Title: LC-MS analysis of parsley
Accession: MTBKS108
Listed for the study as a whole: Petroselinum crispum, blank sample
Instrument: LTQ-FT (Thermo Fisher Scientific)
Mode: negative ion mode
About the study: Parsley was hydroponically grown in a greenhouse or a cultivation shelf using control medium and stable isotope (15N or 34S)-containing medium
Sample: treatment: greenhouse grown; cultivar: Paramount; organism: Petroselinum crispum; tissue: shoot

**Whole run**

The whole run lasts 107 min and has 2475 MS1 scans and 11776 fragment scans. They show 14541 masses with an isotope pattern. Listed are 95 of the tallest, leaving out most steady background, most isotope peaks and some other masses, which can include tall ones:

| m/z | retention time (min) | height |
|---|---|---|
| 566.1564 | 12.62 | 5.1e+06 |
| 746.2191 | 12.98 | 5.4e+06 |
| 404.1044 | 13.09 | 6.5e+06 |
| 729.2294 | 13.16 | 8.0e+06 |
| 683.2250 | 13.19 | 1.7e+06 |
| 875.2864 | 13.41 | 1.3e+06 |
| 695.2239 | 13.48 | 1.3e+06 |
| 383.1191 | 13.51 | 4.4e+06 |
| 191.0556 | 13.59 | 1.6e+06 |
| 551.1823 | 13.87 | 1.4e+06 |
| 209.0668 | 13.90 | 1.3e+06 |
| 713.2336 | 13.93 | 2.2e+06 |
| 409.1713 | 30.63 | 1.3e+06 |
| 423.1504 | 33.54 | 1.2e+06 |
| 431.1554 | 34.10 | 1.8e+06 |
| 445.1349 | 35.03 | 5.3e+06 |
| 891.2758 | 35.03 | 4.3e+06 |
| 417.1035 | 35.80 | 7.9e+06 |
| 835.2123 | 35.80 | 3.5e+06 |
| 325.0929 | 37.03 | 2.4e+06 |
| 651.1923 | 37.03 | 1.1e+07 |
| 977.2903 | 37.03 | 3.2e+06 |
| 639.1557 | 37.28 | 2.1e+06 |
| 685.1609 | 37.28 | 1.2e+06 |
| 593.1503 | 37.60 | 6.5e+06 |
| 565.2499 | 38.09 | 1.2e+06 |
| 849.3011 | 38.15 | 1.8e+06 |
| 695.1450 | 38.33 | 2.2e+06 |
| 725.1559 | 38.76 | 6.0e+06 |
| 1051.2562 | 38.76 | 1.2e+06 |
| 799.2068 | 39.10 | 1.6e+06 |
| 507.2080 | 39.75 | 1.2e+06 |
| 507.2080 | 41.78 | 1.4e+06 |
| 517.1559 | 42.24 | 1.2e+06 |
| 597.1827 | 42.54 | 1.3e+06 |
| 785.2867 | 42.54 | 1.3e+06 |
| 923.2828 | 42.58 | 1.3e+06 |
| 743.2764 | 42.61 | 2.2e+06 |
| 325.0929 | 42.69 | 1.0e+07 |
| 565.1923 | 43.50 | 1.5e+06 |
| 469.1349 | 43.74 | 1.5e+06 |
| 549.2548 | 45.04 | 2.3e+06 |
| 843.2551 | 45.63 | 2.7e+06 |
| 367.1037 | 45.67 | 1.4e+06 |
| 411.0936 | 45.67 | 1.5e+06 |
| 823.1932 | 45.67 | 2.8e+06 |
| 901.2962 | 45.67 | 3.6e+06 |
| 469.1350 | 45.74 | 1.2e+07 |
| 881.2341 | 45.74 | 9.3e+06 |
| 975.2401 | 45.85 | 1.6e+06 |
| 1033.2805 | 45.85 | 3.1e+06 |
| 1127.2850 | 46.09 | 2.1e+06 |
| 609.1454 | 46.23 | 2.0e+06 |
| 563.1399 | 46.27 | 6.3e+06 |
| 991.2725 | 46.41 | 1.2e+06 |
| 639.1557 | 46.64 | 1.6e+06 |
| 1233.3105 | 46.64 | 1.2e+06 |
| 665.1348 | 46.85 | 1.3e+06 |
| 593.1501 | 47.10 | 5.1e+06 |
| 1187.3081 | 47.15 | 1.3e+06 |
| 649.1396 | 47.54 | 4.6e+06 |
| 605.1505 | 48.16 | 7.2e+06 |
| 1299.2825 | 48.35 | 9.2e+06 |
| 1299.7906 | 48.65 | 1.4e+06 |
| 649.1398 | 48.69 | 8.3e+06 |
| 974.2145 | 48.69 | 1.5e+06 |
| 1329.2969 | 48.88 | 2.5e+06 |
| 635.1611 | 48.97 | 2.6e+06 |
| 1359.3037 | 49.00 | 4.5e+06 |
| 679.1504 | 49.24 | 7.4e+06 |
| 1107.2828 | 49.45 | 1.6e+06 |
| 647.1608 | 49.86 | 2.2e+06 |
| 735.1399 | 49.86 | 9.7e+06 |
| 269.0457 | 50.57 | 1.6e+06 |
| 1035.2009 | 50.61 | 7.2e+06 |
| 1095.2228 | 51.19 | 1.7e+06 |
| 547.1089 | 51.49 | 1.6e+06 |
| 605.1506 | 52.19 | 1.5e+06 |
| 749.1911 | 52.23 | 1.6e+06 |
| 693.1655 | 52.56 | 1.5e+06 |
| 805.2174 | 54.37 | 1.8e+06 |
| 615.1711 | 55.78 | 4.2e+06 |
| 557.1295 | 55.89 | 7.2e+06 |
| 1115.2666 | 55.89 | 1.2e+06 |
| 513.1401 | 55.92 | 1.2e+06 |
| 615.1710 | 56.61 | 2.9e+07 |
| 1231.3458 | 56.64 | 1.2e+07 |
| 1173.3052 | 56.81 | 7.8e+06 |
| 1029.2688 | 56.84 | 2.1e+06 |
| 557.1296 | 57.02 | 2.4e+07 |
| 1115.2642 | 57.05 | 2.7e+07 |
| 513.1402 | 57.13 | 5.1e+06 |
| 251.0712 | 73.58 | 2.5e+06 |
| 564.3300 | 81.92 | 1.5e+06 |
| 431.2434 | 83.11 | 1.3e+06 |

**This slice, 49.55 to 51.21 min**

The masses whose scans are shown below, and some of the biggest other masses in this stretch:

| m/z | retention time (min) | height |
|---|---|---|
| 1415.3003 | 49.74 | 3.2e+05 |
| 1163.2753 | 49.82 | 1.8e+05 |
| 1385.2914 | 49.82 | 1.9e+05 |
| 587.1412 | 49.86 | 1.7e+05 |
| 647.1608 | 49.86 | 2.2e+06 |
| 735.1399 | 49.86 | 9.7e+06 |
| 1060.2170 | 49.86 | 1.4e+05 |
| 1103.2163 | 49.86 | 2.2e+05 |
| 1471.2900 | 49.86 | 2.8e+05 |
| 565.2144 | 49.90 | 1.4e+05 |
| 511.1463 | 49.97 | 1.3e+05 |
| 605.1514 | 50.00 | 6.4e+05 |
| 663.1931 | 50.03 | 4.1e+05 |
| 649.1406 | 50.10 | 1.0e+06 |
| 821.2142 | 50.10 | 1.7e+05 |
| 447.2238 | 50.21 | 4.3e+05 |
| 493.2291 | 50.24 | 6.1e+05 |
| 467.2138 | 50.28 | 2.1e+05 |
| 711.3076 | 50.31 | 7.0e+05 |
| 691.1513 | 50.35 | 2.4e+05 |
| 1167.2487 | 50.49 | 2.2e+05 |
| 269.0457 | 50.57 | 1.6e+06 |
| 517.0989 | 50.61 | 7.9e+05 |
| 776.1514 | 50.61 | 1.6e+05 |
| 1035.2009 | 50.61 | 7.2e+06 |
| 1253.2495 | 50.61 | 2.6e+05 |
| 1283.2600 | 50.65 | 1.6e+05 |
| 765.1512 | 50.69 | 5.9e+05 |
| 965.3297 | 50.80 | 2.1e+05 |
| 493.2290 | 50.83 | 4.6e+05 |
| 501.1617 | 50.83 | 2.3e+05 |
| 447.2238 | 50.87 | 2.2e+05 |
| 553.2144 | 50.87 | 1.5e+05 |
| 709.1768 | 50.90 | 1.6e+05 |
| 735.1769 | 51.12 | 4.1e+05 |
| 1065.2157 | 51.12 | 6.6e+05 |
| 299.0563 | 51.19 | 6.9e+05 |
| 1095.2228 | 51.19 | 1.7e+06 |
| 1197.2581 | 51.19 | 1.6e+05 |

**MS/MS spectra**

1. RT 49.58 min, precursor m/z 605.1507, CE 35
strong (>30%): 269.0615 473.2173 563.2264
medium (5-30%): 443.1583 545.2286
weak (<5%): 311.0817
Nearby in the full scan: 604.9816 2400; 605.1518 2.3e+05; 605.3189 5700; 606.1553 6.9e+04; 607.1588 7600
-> Ion formula C28H29O15-; adduct and structure open. This scan alone may not settle the call. Some main peaks are unassigned, so the spectrum may be mixed.

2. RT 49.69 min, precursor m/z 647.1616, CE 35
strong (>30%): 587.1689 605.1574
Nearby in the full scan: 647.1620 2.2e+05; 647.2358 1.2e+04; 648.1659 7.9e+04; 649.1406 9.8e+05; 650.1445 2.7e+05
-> Ion formula C30H31O16-; adduct and structure open. This scan alone may not settle the call. Some main peaks are unassigned, so the spectrum may be mixed.

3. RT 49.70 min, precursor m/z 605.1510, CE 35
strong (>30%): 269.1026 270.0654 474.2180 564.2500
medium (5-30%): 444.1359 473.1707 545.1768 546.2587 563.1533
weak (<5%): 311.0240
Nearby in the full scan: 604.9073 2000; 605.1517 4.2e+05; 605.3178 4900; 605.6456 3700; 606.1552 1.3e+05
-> Ion formula C28H29O15-; adduct and structure open. This scan alone may not settle the call. Some main peaks are unassigned, so the spectrum may be mixed.

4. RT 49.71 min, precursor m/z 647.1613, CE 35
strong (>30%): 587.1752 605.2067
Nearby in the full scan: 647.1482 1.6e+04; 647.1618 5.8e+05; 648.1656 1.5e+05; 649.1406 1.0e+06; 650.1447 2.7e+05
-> Ion formula C30H31O16-; adduct and structure open. This scan alone may not settle the call. Estimated probability 0.94.

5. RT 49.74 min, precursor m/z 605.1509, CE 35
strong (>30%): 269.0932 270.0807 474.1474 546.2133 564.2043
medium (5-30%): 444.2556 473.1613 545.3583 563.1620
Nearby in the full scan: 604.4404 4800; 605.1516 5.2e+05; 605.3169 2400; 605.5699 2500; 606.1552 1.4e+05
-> Tentative composition C28H29O15-. This scan alone may not settle the call. Some main peaks are unassigned, so the spectrum may be mixed.

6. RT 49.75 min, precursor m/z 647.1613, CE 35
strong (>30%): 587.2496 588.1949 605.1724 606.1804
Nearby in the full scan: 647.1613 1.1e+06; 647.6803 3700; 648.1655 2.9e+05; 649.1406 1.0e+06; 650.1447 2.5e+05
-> Ion formula C30H31O16-; adduct and structure open. This scan alone may not settle the call. Some main peaks are unassigned, so the spectrum may be mixed.

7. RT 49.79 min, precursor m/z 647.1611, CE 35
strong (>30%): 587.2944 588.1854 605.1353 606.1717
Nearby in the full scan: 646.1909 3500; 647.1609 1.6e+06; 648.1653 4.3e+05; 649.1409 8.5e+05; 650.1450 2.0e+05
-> Ion formula C30H31O16-; adduct and structure open. This scan alone may not settle the call. Some main peaks are unassigned, so the spectrum may be mixed.

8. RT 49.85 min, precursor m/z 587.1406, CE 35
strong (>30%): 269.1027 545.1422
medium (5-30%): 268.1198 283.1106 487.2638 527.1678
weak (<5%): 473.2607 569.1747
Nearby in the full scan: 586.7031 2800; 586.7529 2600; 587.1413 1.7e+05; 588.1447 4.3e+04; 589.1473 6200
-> Ion formula C28H27O14-; adduct and structure open. Another ion of the same compound would help confirm this. Estimated probability 0.92.
Annotated peaks:
269.1027 = C13H17O6-

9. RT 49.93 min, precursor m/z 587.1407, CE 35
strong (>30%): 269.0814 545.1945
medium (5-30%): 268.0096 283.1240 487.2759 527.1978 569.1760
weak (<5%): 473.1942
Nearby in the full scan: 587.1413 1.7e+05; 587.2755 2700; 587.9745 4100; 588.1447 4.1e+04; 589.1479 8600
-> Tentative composition C28H27O14-. Another ion of the same compound would help confirm this. Some main peaks are unassigned, so the spectrum may be mixed.

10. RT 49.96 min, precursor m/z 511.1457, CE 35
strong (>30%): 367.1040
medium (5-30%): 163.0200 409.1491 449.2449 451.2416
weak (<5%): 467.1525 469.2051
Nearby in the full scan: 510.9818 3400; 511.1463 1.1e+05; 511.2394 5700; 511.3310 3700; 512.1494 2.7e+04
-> Tentative composition C23H27O13-. Estimated probability 0.65.
Annotated peaks:
409.1491 = C20H25O9-
367.1040 = C17H19O9-

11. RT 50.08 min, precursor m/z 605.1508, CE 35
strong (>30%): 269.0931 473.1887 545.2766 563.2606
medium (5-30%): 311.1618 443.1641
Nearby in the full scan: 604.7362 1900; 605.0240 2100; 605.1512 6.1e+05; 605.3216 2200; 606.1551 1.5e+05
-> Tentative composition C28H29O15-. This scan alone may not settle the call. Some main peaks are unassigned, so the spectrum may be mixed.

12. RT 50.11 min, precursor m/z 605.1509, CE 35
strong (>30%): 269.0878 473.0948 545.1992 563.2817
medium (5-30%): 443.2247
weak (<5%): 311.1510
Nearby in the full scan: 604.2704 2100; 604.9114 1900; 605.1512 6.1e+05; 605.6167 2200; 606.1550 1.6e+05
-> Tentative composition C28H29O15-. This scan alone may not settle the call. Estimated probability 0.80.
Ranked candidates for C28H30O15 [M-H]-:
CC(=O)OC1C(Oc2cc(O)c3c(=O)cc(-c4ccc(O)cc4)oc3c2)OC(COC2OCC(O)(CO)C2O)C(O)C1O: 0.12
6''-Acetylapiin, CC(=O)OCC1OC(Oc2cc(O)c3c(=O)cc(-c4ccc(O)cc4)oc3c2)C(OC2OCC(O)(CO)C2O)C(O)C1O: 0.08
CC(=O)OCC1OC(Oc2cc3c(c(O)c2C)C(=O)c2ccc(O)cc2C3=O)C(OC2OCC(O)C(O)C2O)C(O)C1O: 0.04
something else: 0.76
Annotated peaks:
473.0948 = C19H21O14-
311.1510 = C16H23O6-
269.0878 = C9H17O9-

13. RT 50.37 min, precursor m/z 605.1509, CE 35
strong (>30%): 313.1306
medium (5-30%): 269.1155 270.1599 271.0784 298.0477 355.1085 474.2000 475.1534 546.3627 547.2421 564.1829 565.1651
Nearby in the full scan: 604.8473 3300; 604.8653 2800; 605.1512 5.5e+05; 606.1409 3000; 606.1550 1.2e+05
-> Ion formula C28H29O15-; adduct and structure open. This scan alone may not settle the call. Estimated probability 0.93.
Ranked candidates for C28H32O16 [M-H-H2O]-:
isorhamnetin-3-O-rutinoside, COc1cc(-c2oc3cc(O)cc(O)c3c(=O)c2OC2OC(COC3OC(C)C(O)C(O)C3O)C(O)C(O)C2O)ccc1O: 0.12
something else: 0.88
Annotated peaks:
313.1306 = C15H21O7-

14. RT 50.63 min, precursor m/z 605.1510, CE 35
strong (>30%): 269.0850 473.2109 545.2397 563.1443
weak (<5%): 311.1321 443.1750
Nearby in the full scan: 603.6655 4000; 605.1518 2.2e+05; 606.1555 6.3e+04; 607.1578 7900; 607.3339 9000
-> Tentative composition C28H29O15-. This scan alone may not settle the call. Some main peaks are unassigned, so the spectrum may be mixed.

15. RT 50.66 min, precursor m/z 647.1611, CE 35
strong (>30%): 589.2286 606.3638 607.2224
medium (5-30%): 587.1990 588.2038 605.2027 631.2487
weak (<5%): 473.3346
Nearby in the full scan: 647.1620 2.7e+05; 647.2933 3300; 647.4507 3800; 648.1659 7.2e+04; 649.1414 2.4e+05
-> Tentative composition C30H31O16-. This scan alone may not settle the call. Some main peaks are unassigned, so the spectrum may be mixed.

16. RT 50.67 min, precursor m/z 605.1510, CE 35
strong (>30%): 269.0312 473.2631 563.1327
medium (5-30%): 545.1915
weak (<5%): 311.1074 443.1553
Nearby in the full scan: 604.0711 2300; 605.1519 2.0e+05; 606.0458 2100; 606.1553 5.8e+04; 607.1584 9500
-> Tentative composition C28H29O15-. This scan alone may not settle the call. Some main peaks are unassigned, so the spectrum may be mixed.

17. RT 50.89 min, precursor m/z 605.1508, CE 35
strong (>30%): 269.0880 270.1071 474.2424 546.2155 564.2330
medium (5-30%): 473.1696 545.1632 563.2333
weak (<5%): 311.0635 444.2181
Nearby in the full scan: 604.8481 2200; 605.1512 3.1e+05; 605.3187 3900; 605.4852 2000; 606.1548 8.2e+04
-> Tentative composition C28H29O15-. This scan alone may not settle the call. Some main peaks are unassigned, so the spectrum may be mixed.

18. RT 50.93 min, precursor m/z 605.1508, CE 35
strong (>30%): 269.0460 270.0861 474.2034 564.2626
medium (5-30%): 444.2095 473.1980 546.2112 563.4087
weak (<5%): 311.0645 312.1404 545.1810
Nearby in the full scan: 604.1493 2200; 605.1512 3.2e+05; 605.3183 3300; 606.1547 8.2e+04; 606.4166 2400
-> Tentative composition C28H29O15-. Some main peaks are unassigned, so the spectrum may be mixed.

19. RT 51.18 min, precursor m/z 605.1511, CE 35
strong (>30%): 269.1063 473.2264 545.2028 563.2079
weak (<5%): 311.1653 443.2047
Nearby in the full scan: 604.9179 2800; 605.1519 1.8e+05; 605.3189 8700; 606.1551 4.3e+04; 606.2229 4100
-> Tentative composition C28H29O15-. This scan alone may not settle the call. Some main peaks are unassigned, so the spectrum may be mixed.

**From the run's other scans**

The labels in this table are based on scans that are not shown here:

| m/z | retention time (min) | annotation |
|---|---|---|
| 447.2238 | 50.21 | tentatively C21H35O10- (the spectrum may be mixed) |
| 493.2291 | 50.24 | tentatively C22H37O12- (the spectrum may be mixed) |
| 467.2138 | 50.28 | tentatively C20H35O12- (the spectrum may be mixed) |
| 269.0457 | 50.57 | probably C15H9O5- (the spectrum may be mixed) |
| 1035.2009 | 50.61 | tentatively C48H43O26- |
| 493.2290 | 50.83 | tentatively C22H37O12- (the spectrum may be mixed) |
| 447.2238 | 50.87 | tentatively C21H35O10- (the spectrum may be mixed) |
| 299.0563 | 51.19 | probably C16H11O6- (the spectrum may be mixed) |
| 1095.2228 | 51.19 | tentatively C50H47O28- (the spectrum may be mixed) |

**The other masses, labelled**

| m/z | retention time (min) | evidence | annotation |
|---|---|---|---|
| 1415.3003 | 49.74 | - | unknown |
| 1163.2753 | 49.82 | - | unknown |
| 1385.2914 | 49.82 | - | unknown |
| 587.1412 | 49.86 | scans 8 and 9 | probably C28H27O14- |
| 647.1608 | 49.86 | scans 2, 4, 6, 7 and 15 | probably C30H31O16- (the spectrum may be mixed) |
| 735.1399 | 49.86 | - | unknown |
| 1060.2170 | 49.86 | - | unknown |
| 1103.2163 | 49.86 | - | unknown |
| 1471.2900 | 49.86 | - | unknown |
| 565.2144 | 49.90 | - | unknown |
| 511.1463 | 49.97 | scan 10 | tentatively C23H27O13- |
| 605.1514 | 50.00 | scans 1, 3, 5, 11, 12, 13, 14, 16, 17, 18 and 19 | probably C28H29O15- (the spectrum may be mixed) |
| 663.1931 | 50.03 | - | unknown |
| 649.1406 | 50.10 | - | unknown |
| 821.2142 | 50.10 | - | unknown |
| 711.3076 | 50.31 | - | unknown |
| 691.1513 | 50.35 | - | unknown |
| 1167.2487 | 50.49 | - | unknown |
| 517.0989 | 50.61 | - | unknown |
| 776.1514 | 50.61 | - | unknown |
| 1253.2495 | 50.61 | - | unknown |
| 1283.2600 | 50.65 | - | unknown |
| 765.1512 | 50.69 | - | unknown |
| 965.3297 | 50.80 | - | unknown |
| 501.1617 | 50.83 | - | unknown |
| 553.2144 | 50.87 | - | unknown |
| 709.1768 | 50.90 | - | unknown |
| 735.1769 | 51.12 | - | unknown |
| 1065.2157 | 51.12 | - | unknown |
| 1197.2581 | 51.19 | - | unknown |